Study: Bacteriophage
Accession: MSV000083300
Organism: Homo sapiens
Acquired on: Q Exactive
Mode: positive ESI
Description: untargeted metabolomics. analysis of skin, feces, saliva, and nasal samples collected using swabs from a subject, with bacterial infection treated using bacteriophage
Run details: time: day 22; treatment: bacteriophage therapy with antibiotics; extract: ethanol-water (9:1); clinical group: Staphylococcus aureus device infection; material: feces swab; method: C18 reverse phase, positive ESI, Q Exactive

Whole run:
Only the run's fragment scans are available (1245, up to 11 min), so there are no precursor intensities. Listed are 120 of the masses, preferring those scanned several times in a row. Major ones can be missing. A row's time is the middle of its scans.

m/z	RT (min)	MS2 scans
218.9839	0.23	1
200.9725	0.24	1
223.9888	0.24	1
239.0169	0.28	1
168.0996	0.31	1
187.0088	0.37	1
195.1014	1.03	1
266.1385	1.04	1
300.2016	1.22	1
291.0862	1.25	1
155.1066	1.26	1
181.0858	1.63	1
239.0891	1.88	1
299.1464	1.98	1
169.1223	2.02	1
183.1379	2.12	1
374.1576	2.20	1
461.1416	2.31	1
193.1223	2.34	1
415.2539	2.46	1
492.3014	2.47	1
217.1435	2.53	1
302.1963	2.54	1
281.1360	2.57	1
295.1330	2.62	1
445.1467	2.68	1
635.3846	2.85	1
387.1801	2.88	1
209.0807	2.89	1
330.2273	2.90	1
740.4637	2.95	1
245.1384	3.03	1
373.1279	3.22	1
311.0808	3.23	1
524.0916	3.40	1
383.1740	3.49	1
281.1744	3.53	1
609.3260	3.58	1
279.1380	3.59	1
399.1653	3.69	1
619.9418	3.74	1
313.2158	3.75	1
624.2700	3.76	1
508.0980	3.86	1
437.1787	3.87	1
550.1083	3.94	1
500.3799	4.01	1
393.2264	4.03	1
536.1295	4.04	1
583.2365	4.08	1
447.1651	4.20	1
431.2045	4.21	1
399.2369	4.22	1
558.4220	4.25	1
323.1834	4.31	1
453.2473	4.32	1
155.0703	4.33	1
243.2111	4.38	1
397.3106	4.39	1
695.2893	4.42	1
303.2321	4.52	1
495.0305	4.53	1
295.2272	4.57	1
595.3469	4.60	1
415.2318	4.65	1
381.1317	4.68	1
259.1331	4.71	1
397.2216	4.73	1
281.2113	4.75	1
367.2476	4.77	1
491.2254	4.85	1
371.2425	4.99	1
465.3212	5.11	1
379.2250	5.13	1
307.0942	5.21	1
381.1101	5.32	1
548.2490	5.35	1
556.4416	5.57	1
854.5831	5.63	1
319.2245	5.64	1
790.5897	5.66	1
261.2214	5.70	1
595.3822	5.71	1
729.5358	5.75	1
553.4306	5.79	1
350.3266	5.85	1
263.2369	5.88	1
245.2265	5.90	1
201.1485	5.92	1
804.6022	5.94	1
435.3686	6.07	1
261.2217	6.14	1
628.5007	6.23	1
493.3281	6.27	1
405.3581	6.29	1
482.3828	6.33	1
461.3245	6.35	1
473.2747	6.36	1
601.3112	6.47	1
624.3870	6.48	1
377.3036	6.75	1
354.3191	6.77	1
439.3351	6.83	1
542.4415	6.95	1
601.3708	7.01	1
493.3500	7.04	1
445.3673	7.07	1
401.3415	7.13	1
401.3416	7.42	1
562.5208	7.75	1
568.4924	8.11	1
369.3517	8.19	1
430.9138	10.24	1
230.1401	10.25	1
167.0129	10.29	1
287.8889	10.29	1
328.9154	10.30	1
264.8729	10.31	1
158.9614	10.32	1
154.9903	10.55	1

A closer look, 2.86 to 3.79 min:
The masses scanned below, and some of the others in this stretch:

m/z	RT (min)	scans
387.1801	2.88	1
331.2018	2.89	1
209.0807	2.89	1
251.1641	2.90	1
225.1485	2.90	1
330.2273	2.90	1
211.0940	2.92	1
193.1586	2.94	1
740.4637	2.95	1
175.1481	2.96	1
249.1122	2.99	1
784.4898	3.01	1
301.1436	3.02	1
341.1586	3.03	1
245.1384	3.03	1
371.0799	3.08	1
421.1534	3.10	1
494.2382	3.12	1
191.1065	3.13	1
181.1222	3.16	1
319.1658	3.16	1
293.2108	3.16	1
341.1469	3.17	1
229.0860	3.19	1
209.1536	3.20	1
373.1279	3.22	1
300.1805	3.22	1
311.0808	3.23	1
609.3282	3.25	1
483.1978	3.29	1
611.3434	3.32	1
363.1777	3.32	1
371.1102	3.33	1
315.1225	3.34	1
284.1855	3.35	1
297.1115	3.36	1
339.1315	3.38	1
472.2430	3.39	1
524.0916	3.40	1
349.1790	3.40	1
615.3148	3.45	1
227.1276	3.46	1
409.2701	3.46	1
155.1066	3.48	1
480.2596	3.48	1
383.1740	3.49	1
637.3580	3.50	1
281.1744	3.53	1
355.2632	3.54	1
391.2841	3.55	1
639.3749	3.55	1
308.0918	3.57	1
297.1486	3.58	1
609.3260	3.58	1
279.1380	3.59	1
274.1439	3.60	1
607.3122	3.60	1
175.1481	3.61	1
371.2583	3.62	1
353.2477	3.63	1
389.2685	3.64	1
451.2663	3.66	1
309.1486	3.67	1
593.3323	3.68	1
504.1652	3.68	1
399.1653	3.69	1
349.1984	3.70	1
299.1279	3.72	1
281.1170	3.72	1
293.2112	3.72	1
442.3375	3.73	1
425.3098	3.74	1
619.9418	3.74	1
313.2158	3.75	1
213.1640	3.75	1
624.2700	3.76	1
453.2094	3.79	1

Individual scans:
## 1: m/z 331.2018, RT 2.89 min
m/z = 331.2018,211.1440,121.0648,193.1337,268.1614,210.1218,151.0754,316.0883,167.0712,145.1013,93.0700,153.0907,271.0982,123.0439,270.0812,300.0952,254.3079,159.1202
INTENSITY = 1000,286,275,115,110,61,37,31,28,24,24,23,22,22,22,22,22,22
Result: C19H27N2O3+; most likely C19H26N2O3 as [M+H]+. No structure assigned. Estimated probability 0.80.
Peaks: 93.0700 C7H9+; 121.0648 C8H9O+; 123.0439 C7H7O2+; 145.1013 C11H13+ loss of C8H14N2O3; 151.0754 C9H11O2+ loss of C10H16N2O; 153.0907 C9H13O2+ loss of C10H14N2O; 167.0712 C9H11O3+ loss of C10H16N2; 193.1337 C11H17N2O+ loss of C8H10O2; 211.1440 C11H19N2O2+ loss of C8H8O; 331.2018 C19H27N2O3+ precursor

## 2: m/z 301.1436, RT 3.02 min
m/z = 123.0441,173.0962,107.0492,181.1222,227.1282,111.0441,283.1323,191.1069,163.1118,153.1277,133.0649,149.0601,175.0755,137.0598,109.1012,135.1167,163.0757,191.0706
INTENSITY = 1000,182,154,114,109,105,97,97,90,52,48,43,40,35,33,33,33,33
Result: The ion is C18H21O4+. Estimated probability 1.00.
Peaks: 107.0492 C7H7O+ loss of C11H14O3; 111.0441 C6H7O2+ loss of C12H14O2; 123.0441 C7H7O2+ loss of C11H14O2; 133.0649 C9H9O+ loss of C9H12O3; 149.0601 C9H9O2+ loss of C9H12O2; 153.1277 C10H17O+ loss of C8H4O3; 163.1118 C11H15O+ loss of C7H6O3; 173.0962 C12H13O+ loss of C6H8O3; 175.0755 C11H11O2+ loss of C7H10O2; 181.1222 C11H17O2+ loss of C7H4O2; 191.1069 C12H15O2+ loss of C6H6O2; 283.1323 C18H19O3+ loss of H2O

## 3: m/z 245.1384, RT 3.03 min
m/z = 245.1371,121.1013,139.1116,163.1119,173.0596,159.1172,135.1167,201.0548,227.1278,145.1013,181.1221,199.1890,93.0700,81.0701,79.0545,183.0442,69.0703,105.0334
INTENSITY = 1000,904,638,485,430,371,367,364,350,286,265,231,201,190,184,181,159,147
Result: C12H21O5+; most likely C12H20O5 as [M+H]+. No structure assigned. Estimated probability 0.89.
Peaks: 69.0703 C5H9+ loss of C7H12O5; 79.0545 C6H7+ loss of C6H14O5; 81.0701 C6H9+ loss of C6H12O5; 93.0700 C7H9+ loss of C5H12O5; 105.0334 C7H5O+; 121.1013 C9H13+ loss of C3H8O5; 135.1167 C10H15+ loss of C2H6O5; 139.1116 C9H15O+ loss of C3H6O4; 145.1013 C11H13+; 163.1119 C11H15O+; 181.1221 C11H17O2+ loss of CH2O2 + H2O; 227.1278 C12H19O4+ loss of H2O; 245.1371 C12H21O5+ precursor
Ranked candidates for C12H20O5 [M+H]+: Pandangolide 1a, CC1CCCCCC(O)C(=O)C(O)CC(=O)O1: 0.09; 6-[5-(carboxymethyl)oxolan-2-yl]hexanoic acid, O=C(O)CCCCCC1CCC(CC(=O)O)O1: 0.05; O=C(O)CCCCCCCC1OC(=O)CC1O: 0.03; other: 0.83

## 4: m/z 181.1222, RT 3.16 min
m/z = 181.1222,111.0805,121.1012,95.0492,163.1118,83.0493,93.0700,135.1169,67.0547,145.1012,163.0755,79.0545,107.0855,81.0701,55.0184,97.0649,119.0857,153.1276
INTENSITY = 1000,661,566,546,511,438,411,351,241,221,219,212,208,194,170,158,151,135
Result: The ion is C11H17O2+. Estimated probability 1.00.
Peaks: 55.0184 C3H3O+ loss of C8H14O; 67.0547 C5H7+ loss of C6H10O2; 79.0545 C6H7+ loss of C5H10O2; 81.0701 C6H9+ loss of C5H8O2; 83.0493 C5H7O+ loss of C6H10O; 93.0700 C7H9+ loss of C4H8O2; 95.0492 C6H7O+ loss of C5H10O; 97.0649 C6H9O+ loss of C5H8O; 107.0855 C8H11+ loss of C3H6O2; 111.0805 C7H11O+ loss of C4H6O; 119.0857 C9H11+ loss of C2H6O2; 121.1012 C9H13+ loss of C2H4O2; 135.1169 C10H15+ loss of CH2O2; 145.1012 C11H13+ loss of 2 H2O; 153.1276 C10H17O+ loss of CO; 163.1118 C11H15O+ loss of H2O; 181.1222 C11H17O2+ precursor

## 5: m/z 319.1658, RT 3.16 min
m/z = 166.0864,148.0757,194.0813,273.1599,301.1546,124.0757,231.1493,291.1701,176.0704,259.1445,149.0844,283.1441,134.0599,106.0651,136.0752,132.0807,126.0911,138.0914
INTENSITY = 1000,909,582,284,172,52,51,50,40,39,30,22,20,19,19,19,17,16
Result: C17H23N2O4+; most likely C17H22N2O4 as [M+H]+. No structure assigned. Estimated probability 0.95.
Peaks: 124.0757 C7H10NO+ loss of C10H13NO3; 148.0757 C9H10NO+ loss of C8H13NO3; 166.0864 C9H12NO2+ loss of C8H11NO2; 176.0704 C10H10NO2+ loss of C7H13NO2; 194.0813 C10H12NO3+ loss of C7H11NO; 231.1493 C14H19N2O+ loss of C3H4O3; 273.1599 C16H21N2O2+ loss of CH2O2; 291.1701 C16H23N2O3+ loss of CO; 301.1546 C17H21N2O3+ loss of H2O

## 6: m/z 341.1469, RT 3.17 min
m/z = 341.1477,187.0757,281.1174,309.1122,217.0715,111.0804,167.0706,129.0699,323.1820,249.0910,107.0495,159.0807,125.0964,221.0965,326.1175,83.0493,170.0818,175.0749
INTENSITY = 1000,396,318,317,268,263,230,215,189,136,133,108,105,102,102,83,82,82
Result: Comes out with scan 5, and together they fit one molecule, C17H22N2O4, as [M+H]+ there and [M+Na]+ here. That would make the ion C17H22N2NaO4+.
Peaks: 83.0493 C5H7O+; 107.0495 C7H7O+; 111.0804 C7H11O+; 125.0964 C8H13O+; 129.0699 C10H9+; 159.0807 C11H11O+ loss of C6H11N2NaO3; 167.0706 C9H11O3+ loss of C8H11N2NaO; 170.0818 C8H12NO3+ loss of C9H10NNaO; 175.0749 C11H11O2+ loss of C6H11N2NaO2; 187.0757 C12H11O2+ loss of C5H11N2NaO2; 217.0715 C10H12NNaO3+•; 221.0965 C16H13O+; 249.0910 C17H13O2+; 341.1477 C17H22N2NaO4+ precursor

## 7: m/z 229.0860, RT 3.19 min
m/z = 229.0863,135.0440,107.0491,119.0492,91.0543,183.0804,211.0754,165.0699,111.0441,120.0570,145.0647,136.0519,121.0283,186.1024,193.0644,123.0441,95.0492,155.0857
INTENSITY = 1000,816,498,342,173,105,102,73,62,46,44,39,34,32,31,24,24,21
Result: Likely O=C1C=C(C=Cc2ccc(O)cc2)C=C(O)C1 (C14H12O3, [M+H]+). Estimated probability 0.75. Class: Stilbenes.
Peaks: 91.0543 C7H7+ benzyl/tropylium; 107.0491 C7H7O+ loss of C7H6O2; 111.0441 C6H7O2+ (piece *C1=CC(=O)CC(O)=C1); 119.0492 C8H7O+ (piece *C=Cc1ccc(O)cc1); 121.0283 C7H5O2+ loss of C7H8O; 135.0440 C8H7O2+ (piece *C=CC1=CC(=O)CC(O)=C1); 145.0647 C10H9O+ loss of C4H4O2; 165.0699 C13H9+ loss of CH2O2 + H2O; 183.0804 C13H11O+ loss of CH2O2; 211.0754 C14H11O2+ loss of H2O; 229.0863 C14H13O3+ precursor
Ranked candidates for C14H12O3 [M+H]+: O=C1C=C(C=Cc2ccc(O)cc2)C=C(O)C1: 0.75; other: 0.25

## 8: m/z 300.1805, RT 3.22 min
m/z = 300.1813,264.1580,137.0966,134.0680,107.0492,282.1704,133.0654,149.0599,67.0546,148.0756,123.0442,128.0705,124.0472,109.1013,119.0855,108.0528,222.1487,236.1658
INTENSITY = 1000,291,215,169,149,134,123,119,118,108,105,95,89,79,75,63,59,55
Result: Ion formula probably C15H26NO5+. Estimated probability 0.78.
Peaks: 67.0546 C5H7+; 107.0492 C7H7O+ loss of C8H19NO4; 109.1013 C8H13+ loss of C7H13NO5; 119.0855 C9H11+ loss of C6H15NO5; 123.0442 C7H7O2+ loss of C8H19NO3; 128.0705 C6H10NO2+ loss of C9H16O3; 133.0654 C9H9O+; 137.0966 C9H13O+ loss of C6H13NO4; 148.0756 C9H10NO+; 149.0599 C9H9O2+; 222.1487 C13H20NO2+ loss of C2H6O3; 282.1704 C15H24NO4+ loss of H2O; 300.1813 C15H26NO5+ precursor

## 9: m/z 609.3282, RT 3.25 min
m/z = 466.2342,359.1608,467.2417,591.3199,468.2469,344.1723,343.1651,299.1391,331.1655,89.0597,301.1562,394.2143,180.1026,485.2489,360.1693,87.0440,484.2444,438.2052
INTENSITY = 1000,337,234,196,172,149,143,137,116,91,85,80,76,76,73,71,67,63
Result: C33H45N4O7+; most likely C33H44N4O7 as [M+H]+. No structure assigned. Estimated probability 0.97.
Peaks: 87.0440 C4H7O2+; 180.1026 C10H14NO2+; 299.1391 C17H19N2O3+; 331.1655 C18H23N2O4+; 343.1651 C19H23N2O4+; 344.1723 C19H24N2O4+•; 359.1608 C19H23N2O5+; 466.2342 C26H32N3O5+ loss of C7H13NO2; 484.2444 C26H34N3O6+ loss of C7H11NO; 591.3199 C33H43N4O6+ loss of H2O

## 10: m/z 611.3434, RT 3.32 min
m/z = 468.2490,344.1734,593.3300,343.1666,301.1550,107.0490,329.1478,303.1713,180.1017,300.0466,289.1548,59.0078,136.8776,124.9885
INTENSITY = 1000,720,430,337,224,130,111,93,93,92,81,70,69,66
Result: C33H47N4O7+; most likely C33H46N4O7 as [M+H]+. No structure assigned. Estimated probability 0.92.
Peaks: 107.0490 C7H7O+; 180.1017 C10H14NO2+; 289.1548 C16H21N2O3+; 301.1550 C17H21N2O3+; 303.1713 C17H23N2O3+; 329.1478 C15H23NO7+•; 343.1666 C19H23N2O4+; 344.1734 C19H24N2O4+•; 468.2490 C26H34N3O5+ loss of C7H13NO2

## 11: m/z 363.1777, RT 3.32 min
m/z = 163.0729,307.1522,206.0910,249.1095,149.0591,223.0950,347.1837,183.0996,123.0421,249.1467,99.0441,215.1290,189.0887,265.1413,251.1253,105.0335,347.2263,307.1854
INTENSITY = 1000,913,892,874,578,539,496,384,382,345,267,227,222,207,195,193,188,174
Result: Ion formula probably C18H28NaO6+. Estimated probability 0.53.
Peaks: 99.0441 C5H7O2+; 105.0335 C7H5O+; 123.0421 C5H8NaO2+; 149.0591 C9H9O2+; 163.0729 C8H12NaO2+; 183.0996 C8H16NaO3+ loss of C10H12O3; 189.0887 C10H14NaO2+ loss of C8H14O4; 223.0950 C10H16NaO4+ loss of C8H12O2; 249.1095 C12H18NaO4+ loss of C6H10O2; 249.1467 C13H22NaO3+ loss of C5H6O3; 251.1253 C12H20NaO4+ loss of C6H8O2; 265.1413 C13H22NaO4+ loss of C5H6O2; 307.1522 C15H24NaO5+ loss of C3H4O

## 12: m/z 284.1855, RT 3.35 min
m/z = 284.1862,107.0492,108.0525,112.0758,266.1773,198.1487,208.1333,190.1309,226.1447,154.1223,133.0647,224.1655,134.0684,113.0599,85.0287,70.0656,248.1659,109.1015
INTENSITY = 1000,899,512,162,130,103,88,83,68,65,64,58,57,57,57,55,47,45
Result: Ion formula probably C15H26NO4+. Estimated probability 0.65.
Peaks: 70.0656 C4H8N+; 85.0287 C4H5O2+ loss of C11H21NO2; 107.0492 C7H7O+ loss of C8H19NO3; 109.1015 C8H13+ loss of C7H13NO4; 112.0758 C6H10NO+ loss of C9H16O3; 113.0599 C6H9O2+ loss of C9H17NO2; 133.0647 C9H9O+; 154.1223 C9H16NO+ loss of C6H10O3; 198.1487 C11H20NO2+ loss of C4H6O2; 208.1333 C12H18NO2+ loss of C3H8O2; 224.1655 C13H22NO2+ loss of C2H4O2; 226.1447 C12H20NO3+ loss of C3H6O; 284.1862 C15H26NO4+ precursor

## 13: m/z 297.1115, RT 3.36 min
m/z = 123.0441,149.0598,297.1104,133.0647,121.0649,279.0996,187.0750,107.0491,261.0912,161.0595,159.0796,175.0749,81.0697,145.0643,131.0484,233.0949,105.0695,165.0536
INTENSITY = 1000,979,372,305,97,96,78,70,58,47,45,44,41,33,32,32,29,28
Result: The ion is C18H17O4+. Estimated probability 1.00.
Peaks: 81.0697 C6H9+; 107.0491 C7H7O+ loss of C11H10O3; 121.0649 C8H9O+ loss of C10H8O3; 123.0441 C7H7O2+ loss of C11H10O2; 133.0647 C9H9O+ loss of C9H8O3; 149.0598 C9H9O2+ loss of C9H8O2; 159.0796 C11H11O+ loss of C7H6O3; 161.0595 C10H9O2+ loss of C8H8O2; 175.0749 C11H11O2+ loss of C7H6O2; 187.0750 C12H11O2+ loss of C6H6O2; 261.0912 C18H13O2+ loss of 2 H2O; 297.1104 C18H17O4+ precursor

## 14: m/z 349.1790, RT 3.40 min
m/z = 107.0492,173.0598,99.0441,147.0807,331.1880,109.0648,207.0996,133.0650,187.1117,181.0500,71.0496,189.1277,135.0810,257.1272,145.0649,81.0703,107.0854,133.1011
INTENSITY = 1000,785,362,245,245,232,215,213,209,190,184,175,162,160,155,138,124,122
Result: Ion formula probably C23H25O3+. Estimated probability 0.58.
Peaks: 71.0496 C4H7O+; 81.0703 C6H9+; 99.0441 C5H7O2+; 107.0492 C7H7O+; 107.0854 C8H11+; 109.0648 C7H9O+; 133.0650 C9H9O+; 133.1011 C10H13+; 135.0810 C9H11O+; 145.0649 C10H9O+; 147.0807 C10H11O+; 173.0598 C11H9O2+ loss of C12H16O; 187.1117 C13H15O+ loss of C10H10O2; 189.1277 C13H17O+ loss of C10H8O2

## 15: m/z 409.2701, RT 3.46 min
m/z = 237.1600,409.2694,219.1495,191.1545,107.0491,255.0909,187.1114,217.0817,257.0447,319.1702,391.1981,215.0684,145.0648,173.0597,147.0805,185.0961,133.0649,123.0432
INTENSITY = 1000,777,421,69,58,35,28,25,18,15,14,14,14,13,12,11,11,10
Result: Level 4: C22H36N2O5 | [M+H]+.
Peaks: 107.0491 C7H7O+; 191.1545 C12H19N2+; 219.1495 C13H19N2O+ loss of C9H18O4; 237.1600 C13H21N2O2+ loss of C9H16O3; 409.2694 C22H37N2O5+ precursor

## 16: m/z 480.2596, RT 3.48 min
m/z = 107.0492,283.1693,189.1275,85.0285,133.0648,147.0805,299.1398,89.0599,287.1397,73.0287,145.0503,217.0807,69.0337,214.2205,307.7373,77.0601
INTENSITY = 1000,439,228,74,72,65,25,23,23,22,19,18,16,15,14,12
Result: Putatively 2-[1,7-bis(4-hydroxyphenyl)heptan-3-yloxy]-6-(hydroxymethyl)oxane-3,4,5-triol (C25H34O8, [M+NH4]+): OCC1OC(OC(CCCCc2ccc(O)cc2)CCc2ccc(O)cc2)C(O)C(O)C1O Isomers are not excluded.
Peaks: 85.0285 C4H5O2+; 107.0492 C7H7O+; 133.0648 C9H9O+; 147.0805 C10H11O+; 189.1275 C13H17O+; 283.1693 C19H23O2+ loss of C6H15NO6

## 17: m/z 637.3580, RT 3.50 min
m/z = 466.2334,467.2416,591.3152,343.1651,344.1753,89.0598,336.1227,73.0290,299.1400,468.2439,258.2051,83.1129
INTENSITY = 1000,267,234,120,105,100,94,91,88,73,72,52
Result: Ion formula probably C35H49N4O7+. Estimated probability 0.69.
Peaks: 73.0290 C3H5O2+; 299.1400 C17H19N2O3+; 336.1227 C20H18NO4+; 343.1651 C19H23N2O4+; 344.1753 C22H22N3O+; 466.2334 C26H32N3O5+ loss of C9H17NO2

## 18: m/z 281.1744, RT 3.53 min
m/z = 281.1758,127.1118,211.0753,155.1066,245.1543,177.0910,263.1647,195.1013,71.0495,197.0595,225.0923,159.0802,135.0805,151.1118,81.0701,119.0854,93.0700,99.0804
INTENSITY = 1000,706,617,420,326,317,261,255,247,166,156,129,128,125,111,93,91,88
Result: The ion is C16H25O4+. Estimated probability 0.99.
Peaks: 71.0495 C4H7O+; 81.0701 C6H9+; 93.0700 C7H9+ loss of C9H16O4; 99.0804 C6H11O+ loss of C10H14O3; 119.0854 C9H11+ loss of C7H14O4; 127.1118 C8H15O+ loss of C8H10O3; 135.0805 C9H11O+ loss of C7H14O3; 151.1118 C10H15O+ loss of C6H10O3; 155.1066 C9H15O2+ loss of C7H10O2; 177.0910 C11H13O2+ loss of C5H12O2; 195.1013 C11H15O3+ loss of C5H10O; 245.1543 C16H21O2+ loss of 2 H2O; 263.1647 C16H23O3+ loss of H2O; 281.1758 C16H25O4+ precursor

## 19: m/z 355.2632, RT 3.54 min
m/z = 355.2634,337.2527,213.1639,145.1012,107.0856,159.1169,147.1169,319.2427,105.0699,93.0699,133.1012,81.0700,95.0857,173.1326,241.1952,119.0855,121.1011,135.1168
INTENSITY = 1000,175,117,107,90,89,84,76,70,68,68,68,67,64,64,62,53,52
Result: The ion is C24H35O2+. Estimated probability 1.00.
Peaks: 81.0700 C6H9+; 93.0699 C7H9+; 95.0857 C7H11+; 105.0699 C8H9+; 107.0856 C8H11+; 119.0855 C9H11+; 121.1011 C9H13+; 133.1012 C10H13+; 135.1168 C10H15+; 145.1012 C11H13+; 147.1169 C11H15+; 159.1169 C12H15+ loss of C12H20O2; 173.1326 C13H17+ loss of C11H18O2; 213.1639 C16H21+ loss of C8H14O2; 241.1952 C18H25+ loss of C6H10O2; 319.2427 C24H31+ loss of 2 H2O; 337.2527 C24H33O+ loss of H2O; 355.2634 C24H35O2+ precursor

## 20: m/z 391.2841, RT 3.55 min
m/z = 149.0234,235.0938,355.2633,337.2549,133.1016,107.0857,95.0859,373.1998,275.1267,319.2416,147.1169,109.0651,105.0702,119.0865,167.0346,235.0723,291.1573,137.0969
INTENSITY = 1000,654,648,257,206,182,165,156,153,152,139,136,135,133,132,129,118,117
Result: The ion is C24H39O4+. Estimated probability 1.00.
Peaks: 95.0859 C7H11+; 105.0702 C8H9+; 107.0857 C8H11+; 109.0651 C7H9O+; 119.0865 C9H11+; 133.1016 C10H13+; 137.0969 C9H13O+; 147.1169 C11H15+; 149.0234 C8H5O3+; 167.0346 C8H7O4+; 319.2416 C24H31+; 355.2633 C24H35O2+ loss of 2 H2O

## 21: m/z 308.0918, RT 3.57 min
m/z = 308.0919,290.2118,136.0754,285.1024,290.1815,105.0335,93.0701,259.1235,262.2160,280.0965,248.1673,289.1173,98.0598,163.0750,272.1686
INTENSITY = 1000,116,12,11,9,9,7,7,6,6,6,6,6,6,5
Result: Fragments with one fitting formula: 136.0754 C8H10NO+, 93.0701 C7H9+.

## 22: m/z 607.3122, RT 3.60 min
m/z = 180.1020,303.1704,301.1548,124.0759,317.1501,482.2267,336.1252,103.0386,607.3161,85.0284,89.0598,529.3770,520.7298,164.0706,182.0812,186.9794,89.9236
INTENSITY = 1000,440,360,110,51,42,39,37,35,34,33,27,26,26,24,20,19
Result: C33H43N4O7+; most likely C33H42N4O7 as [M+H]+. No structure assigned. Estimated probability 0.87.
Peaks: 124.0759 C7H10NO+; 180.1020 C10H14NO2+; 301.1548 C17H21N2O3+; 303.1704 C17H23N2O3+; 317.1501 C17H21N2O4+; 607.3161 C33H43N4O7+ precursor

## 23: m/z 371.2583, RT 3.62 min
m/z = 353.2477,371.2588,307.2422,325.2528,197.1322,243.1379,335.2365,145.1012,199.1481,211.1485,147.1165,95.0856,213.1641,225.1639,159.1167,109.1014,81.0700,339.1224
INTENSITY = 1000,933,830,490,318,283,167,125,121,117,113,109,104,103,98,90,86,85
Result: The ion is C24H35O3+. Estimated probability 1.00.
Peaks: 81.0700 C6H9+; 95.0856 C7H11+; 109.1014 C8H13+; 145.1012 C11H13+; 147.1165 C11H15+; 159.1167 C12H15+; 197.1322 C15H17+ loss of C9H18O3; 199.1481 C15H19+ loss of C9H16O3; 211.1485 C16H19+ loss of C8H16O3; 213.1641 C16H21+ loss of C8H14O3; 225.1639 C17H21+ loss of C7H14O3; 243.1379 C16H19O2+ loss of C8H16O; 307.2422 C23H31+ loss of CH2O2 + H2O; 325.2528 C23H33O+ loss of CH2O2; 335.2365 C24H31O+ loss of 2 H2O; 353.2477 C24H33O2+ loss of H2O; 371.2588 C24H35O3+ precursor

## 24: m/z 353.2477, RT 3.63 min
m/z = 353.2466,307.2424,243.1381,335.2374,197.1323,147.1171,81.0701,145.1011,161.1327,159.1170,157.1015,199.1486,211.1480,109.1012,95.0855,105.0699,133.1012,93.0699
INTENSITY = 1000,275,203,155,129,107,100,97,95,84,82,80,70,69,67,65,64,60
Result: The ion is C24H33O2+. Estimated probability 1.00.
Peaks: 81.0701 C6H9+; 93.0699 C7H9+; 95.0855 C7H11+; 105.0699 C8H9+; 109.1012 C8H13+; 133.1012 C10H13+; 145.1011 C11H13+; 147.1171 C11H15+; 157.1015 C12H13+ loss of C12H20O2; 159.1170 C12H15+ loss of C12H18O2; 161.1327 C12H17+ loss of C12H16O2; 197.1323 C15H17+ loss of C9H16O2; 199.1486 C15H19+ loss of C9H14O2; 211.1480 C16H19+ loss of C8H14O2; 243.1381 C16H19O2+ loss of C8H14; 307.2424 C23H31+ loss of CH2O2; 335.2374 C24H31O+ loss of H2O; 353.2466 C24H33O2+ precursor

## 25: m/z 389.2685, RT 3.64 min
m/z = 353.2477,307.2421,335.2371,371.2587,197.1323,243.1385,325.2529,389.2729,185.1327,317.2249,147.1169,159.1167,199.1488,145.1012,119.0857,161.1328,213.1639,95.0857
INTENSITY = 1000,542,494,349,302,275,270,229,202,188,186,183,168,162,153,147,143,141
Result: The ion is C24H37O4+. Estimated probability 1.00.
Peaks: 95.0857 C7H11+; 119.0857 C9H11+; 145.1012 C11H13+; 147.1169 C11H15+; 159.1167 C12H15+; 161.1328 C12H17+; 185.1327 C14H17+; 197.1323 C15H17+ loss of C9H20O4; 199.1488 C15H19+ loss of C9H18O4; 213.1639 C16H21+ loss of C8H16O4; 243.1385 C16H19O2+ loss of C8H18O2; 307.2421 C23H31+; 325.2529 C23H33O+ loss of CH2O2 + H2O; 335.2371 C24H31O+ loss of 3 H2O; 353.2477 C24H33O2+ loss of 2 H2O; 371.2587 C24H35O3+ loss of H2O; 389.2729 C24H37O4+ precursor

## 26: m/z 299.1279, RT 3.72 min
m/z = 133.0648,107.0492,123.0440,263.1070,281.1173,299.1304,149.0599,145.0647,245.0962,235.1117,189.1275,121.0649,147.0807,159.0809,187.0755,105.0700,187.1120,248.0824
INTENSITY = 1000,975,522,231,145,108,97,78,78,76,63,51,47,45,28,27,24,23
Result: [M+H]+, C18H18O4, O=C1OCC(Cc2cccc(O)c2)C1Cc1cccc(O)c1, Enterolactone [level 2].
Peaks: 105.0700 C8H9+ loss of C10H10O4; 107.0492 C7H7O+ (piece *Cc1cccc(O)c1); 121.0649 C8H9O+ loss of C10H10O3; 133.0648 C9H9O+ loss of C9H10O3; 145.0647 C10H9O+ loss of C8H10O3; 147.0807 C10H11O+ loss of C8H8O3; 149.0599 C9H9O2+ loss of C9H10O2; 159.0809 C11H11O+ loss of C7H8O3; 187.0755 C12H11O2+ loss of C6H8O2; 235.1117 C17H15O+ loss of CH2O2 + H2O; 245.0962 C18H13O+ loss of 3 H2O; 263.1070 C18H15O2+ loss of 2 H2O; 281.1173 C18H17O3+ loss of H2O; 299.1304 C18H19O4+ precursor

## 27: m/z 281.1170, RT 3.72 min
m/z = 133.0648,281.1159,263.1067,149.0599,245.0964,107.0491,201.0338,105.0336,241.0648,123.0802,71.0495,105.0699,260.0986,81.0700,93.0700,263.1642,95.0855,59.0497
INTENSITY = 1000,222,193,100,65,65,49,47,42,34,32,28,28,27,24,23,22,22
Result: Appears at about the same time as scan 26, and together they fit one molecule, C18H18O4, as [M+H]+ there and [M+H-H2O]+ here. That would make the ion C18H17O3+.
Peaks: 105.0336 C7H5O+ loss of C11H12O2; 107.0491 C7H7O+ loss of C11H10O2; 133.0648 C9H9O+ loss of C9H8O2; 149.0599 C9H9O2+ loss of C9H8O; 245.0964 C18H13O+ loss of 2 H2O; 263.1067 C18H15O2+ loss of H2O; 281.1159 C18H17O3+ precursor

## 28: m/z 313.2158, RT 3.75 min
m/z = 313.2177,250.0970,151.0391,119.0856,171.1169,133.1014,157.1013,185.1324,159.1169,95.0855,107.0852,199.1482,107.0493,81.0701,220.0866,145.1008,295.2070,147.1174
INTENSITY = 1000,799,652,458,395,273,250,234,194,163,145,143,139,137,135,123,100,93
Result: The ion is C21H29O2+. Estimated probability 1.00.
Peaks: 81.0701 C6H9+; 95.0855 C7H11+; 107.0493 C7H7O+; 107.0852 C8H11+; 119.0856 C9H11+ loss of C12H18O2; 133.1014 C10H13+ loss of C11H16O2; 145.1008 C11H13+ loss of C10H16O2; 147.1174 C11H15+ loss of C10H14O2; 157.1013 C12H13+ loss of C9H16O2; 159.1169 C12H15+ loss of C9H14O2; 171.1169 C13H15+ loss of C8H14O2; 185.1324 C14H17+ loss of C7H12O2; 199.1482 C15H19+ loss of C6H10O2; 313.2177 C21H29O2+ precursor
Ranked candidates: dydrogesterone, CC(=O)C1CCC2C3C=CC4=CC(=O)CCC4(C)C3CCC12C as [M+H]+: 0.20; 13-hydroxy-15-phenylpentadeca-9,11-dienoic acid, O=C(O)CCCCCCCC=CC=CC(O)CCc1ccccc1 as [M+H-H2O]+: 0.06; other: 0.74

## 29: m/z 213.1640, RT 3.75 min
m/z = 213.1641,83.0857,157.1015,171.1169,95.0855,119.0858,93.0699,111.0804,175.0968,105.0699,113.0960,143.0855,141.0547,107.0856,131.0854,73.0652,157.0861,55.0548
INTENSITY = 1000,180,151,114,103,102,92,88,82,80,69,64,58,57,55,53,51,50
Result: Ion formula probably C16H21+. Estimated probability 0.80.
Peaks: 55.0548 C4H7+ loss of C12H14; 83.0857 C6H11+ loss of C10H10; 93.0699 C7H9+ loss of C9H12; 95.0855 C7H11+ loss of C9H10; 105.0699 C8H9+ loss of C8H12; 107.0856 C8H11+ loss of C8H10; 119.0858 C9H11+ loss of C7H10; 131.0854 C10H11+ loss of C6H10; 143.0855 C11H11+ loss of C5H10; 157.1015 C12H13+ loss of C4H8; 171.1169 C13H15+ loss of C3H6; 213.1641 C16H21+ precursor

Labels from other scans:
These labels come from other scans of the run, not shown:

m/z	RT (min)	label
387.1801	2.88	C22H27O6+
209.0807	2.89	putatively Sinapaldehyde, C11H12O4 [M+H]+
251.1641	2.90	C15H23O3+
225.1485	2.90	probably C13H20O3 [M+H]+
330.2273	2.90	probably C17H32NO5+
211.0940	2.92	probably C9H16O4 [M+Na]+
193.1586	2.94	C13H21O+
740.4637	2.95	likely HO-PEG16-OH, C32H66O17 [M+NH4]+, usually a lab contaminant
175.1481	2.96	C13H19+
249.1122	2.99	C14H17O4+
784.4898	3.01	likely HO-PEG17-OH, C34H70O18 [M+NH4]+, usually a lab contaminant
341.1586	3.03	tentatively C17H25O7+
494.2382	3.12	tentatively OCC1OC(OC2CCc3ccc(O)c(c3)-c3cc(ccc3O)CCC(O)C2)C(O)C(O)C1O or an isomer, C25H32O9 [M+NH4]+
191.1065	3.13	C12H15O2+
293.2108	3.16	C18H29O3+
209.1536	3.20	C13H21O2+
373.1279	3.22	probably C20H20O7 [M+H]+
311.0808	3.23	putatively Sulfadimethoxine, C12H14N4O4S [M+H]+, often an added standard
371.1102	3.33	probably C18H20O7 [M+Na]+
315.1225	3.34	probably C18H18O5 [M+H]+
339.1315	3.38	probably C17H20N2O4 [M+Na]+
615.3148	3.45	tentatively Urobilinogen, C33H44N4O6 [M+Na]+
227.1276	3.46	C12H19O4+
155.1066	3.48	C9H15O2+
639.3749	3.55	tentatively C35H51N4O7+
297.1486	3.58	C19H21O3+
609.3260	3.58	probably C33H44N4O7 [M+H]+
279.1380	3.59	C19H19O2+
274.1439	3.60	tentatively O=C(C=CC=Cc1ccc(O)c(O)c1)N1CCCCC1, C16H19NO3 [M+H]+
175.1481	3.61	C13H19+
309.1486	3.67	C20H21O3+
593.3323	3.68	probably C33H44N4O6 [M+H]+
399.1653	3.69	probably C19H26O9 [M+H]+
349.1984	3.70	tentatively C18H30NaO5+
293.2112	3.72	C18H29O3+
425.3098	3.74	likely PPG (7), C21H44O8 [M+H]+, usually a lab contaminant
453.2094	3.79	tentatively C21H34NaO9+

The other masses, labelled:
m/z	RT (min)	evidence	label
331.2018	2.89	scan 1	probably C19H26N2O3 [M+H]+
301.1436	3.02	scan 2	C18H21O4+
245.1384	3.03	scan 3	probably C12H20O5 [M+H]+
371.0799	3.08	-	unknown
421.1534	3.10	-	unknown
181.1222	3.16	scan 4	C11H17O2+
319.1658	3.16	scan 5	probably C17H22N2O4 [M+H]+
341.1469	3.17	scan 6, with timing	probably [M+Na]+ of the molecule that gives 319.1658 (C17H22N2O4)
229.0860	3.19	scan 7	likely O=C1C=C(C=Cc2ccc(O)cc2)C=C(O)C1, C14H12O3 [M+H]+
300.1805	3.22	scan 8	tentatively C15H26NO5+
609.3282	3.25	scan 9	probably C33H44N4O7 [M+H]+
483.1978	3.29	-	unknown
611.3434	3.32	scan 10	probably C33H46N4O7 [M+H]+
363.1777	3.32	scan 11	tentatively C18H28NaO6+
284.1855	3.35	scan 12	tentatively C15H26NO4+
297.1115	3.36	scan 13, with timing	probably [M+H-H2O]+ of the molecule that gives 315.1225 (C18H18O5)
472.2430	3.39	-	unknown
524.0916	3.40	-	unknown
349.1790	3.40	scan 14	tentatively C23H25O3+
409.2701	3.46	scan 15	probably C22H36N2O5 [M+H]+
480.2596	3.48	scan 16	putatively 2-[1,7-bis(4-hydroxyphenyl)heptan-3-yloxy]-6-(hydroxymethyl)oxane-3,4,5-triol or an isomer, C25H34O8 [M+NH4]+
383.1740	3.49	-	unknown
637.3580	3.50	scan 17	tentatively C35H49N4O7+
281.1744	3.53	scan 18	C16H25O4+
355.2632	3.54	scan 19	C24H35O2+
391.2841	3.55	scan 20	C24H39O4+
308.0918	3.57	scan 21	unknown
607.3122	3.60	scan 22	probably C33H42N4O7 [M+H]+
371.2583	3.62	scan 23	C24H35O3+
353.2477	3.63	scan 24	C24H33O2+
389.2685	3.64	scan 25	C24H37O4+
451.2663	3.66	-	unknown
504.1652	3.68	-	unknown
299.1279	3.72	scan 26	putatively Enterolactone, C18H18O4 [M+H]+
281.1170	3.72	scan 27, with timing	probably [M+H-H2O]+ of the molecule that gives 299.1279 (putatively Enterolactone)
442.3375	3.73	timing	probably [M+NH4]+ of the molecule that gives 425.3098 (likely PPG (7)), usually a lab contaminant
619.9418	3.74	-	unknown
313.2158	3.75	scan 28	C21H29O2+
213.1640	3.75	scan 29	tentatively C16H21+
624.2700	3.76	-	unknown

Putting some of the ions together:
- At 3.16 min, 2 masses probably come from one molecule, C17H22N2O4: 319.1658 [M+H]+ and 341.1469 [M+Na]+.
- At 3.34 min, 2 masses probably come from one molecule, C18H18O5: 315.1225 [M+H]+ and 297.1115 [M+H-H2O]+.
- At 3.72 min, 2 masses probably come from one molecule, putatively Enterolactone (C18H18O4): 299.1279 [M+H]+ and 281.1170 [M+H-H2O]+.
- At 3.74 min, 2 masses probably come from one molecule, likely PPG (7) (C21H44O8), usually a lab contaminant: 425.3098 [M+H]+ and 442.3375 [M+NH4]+.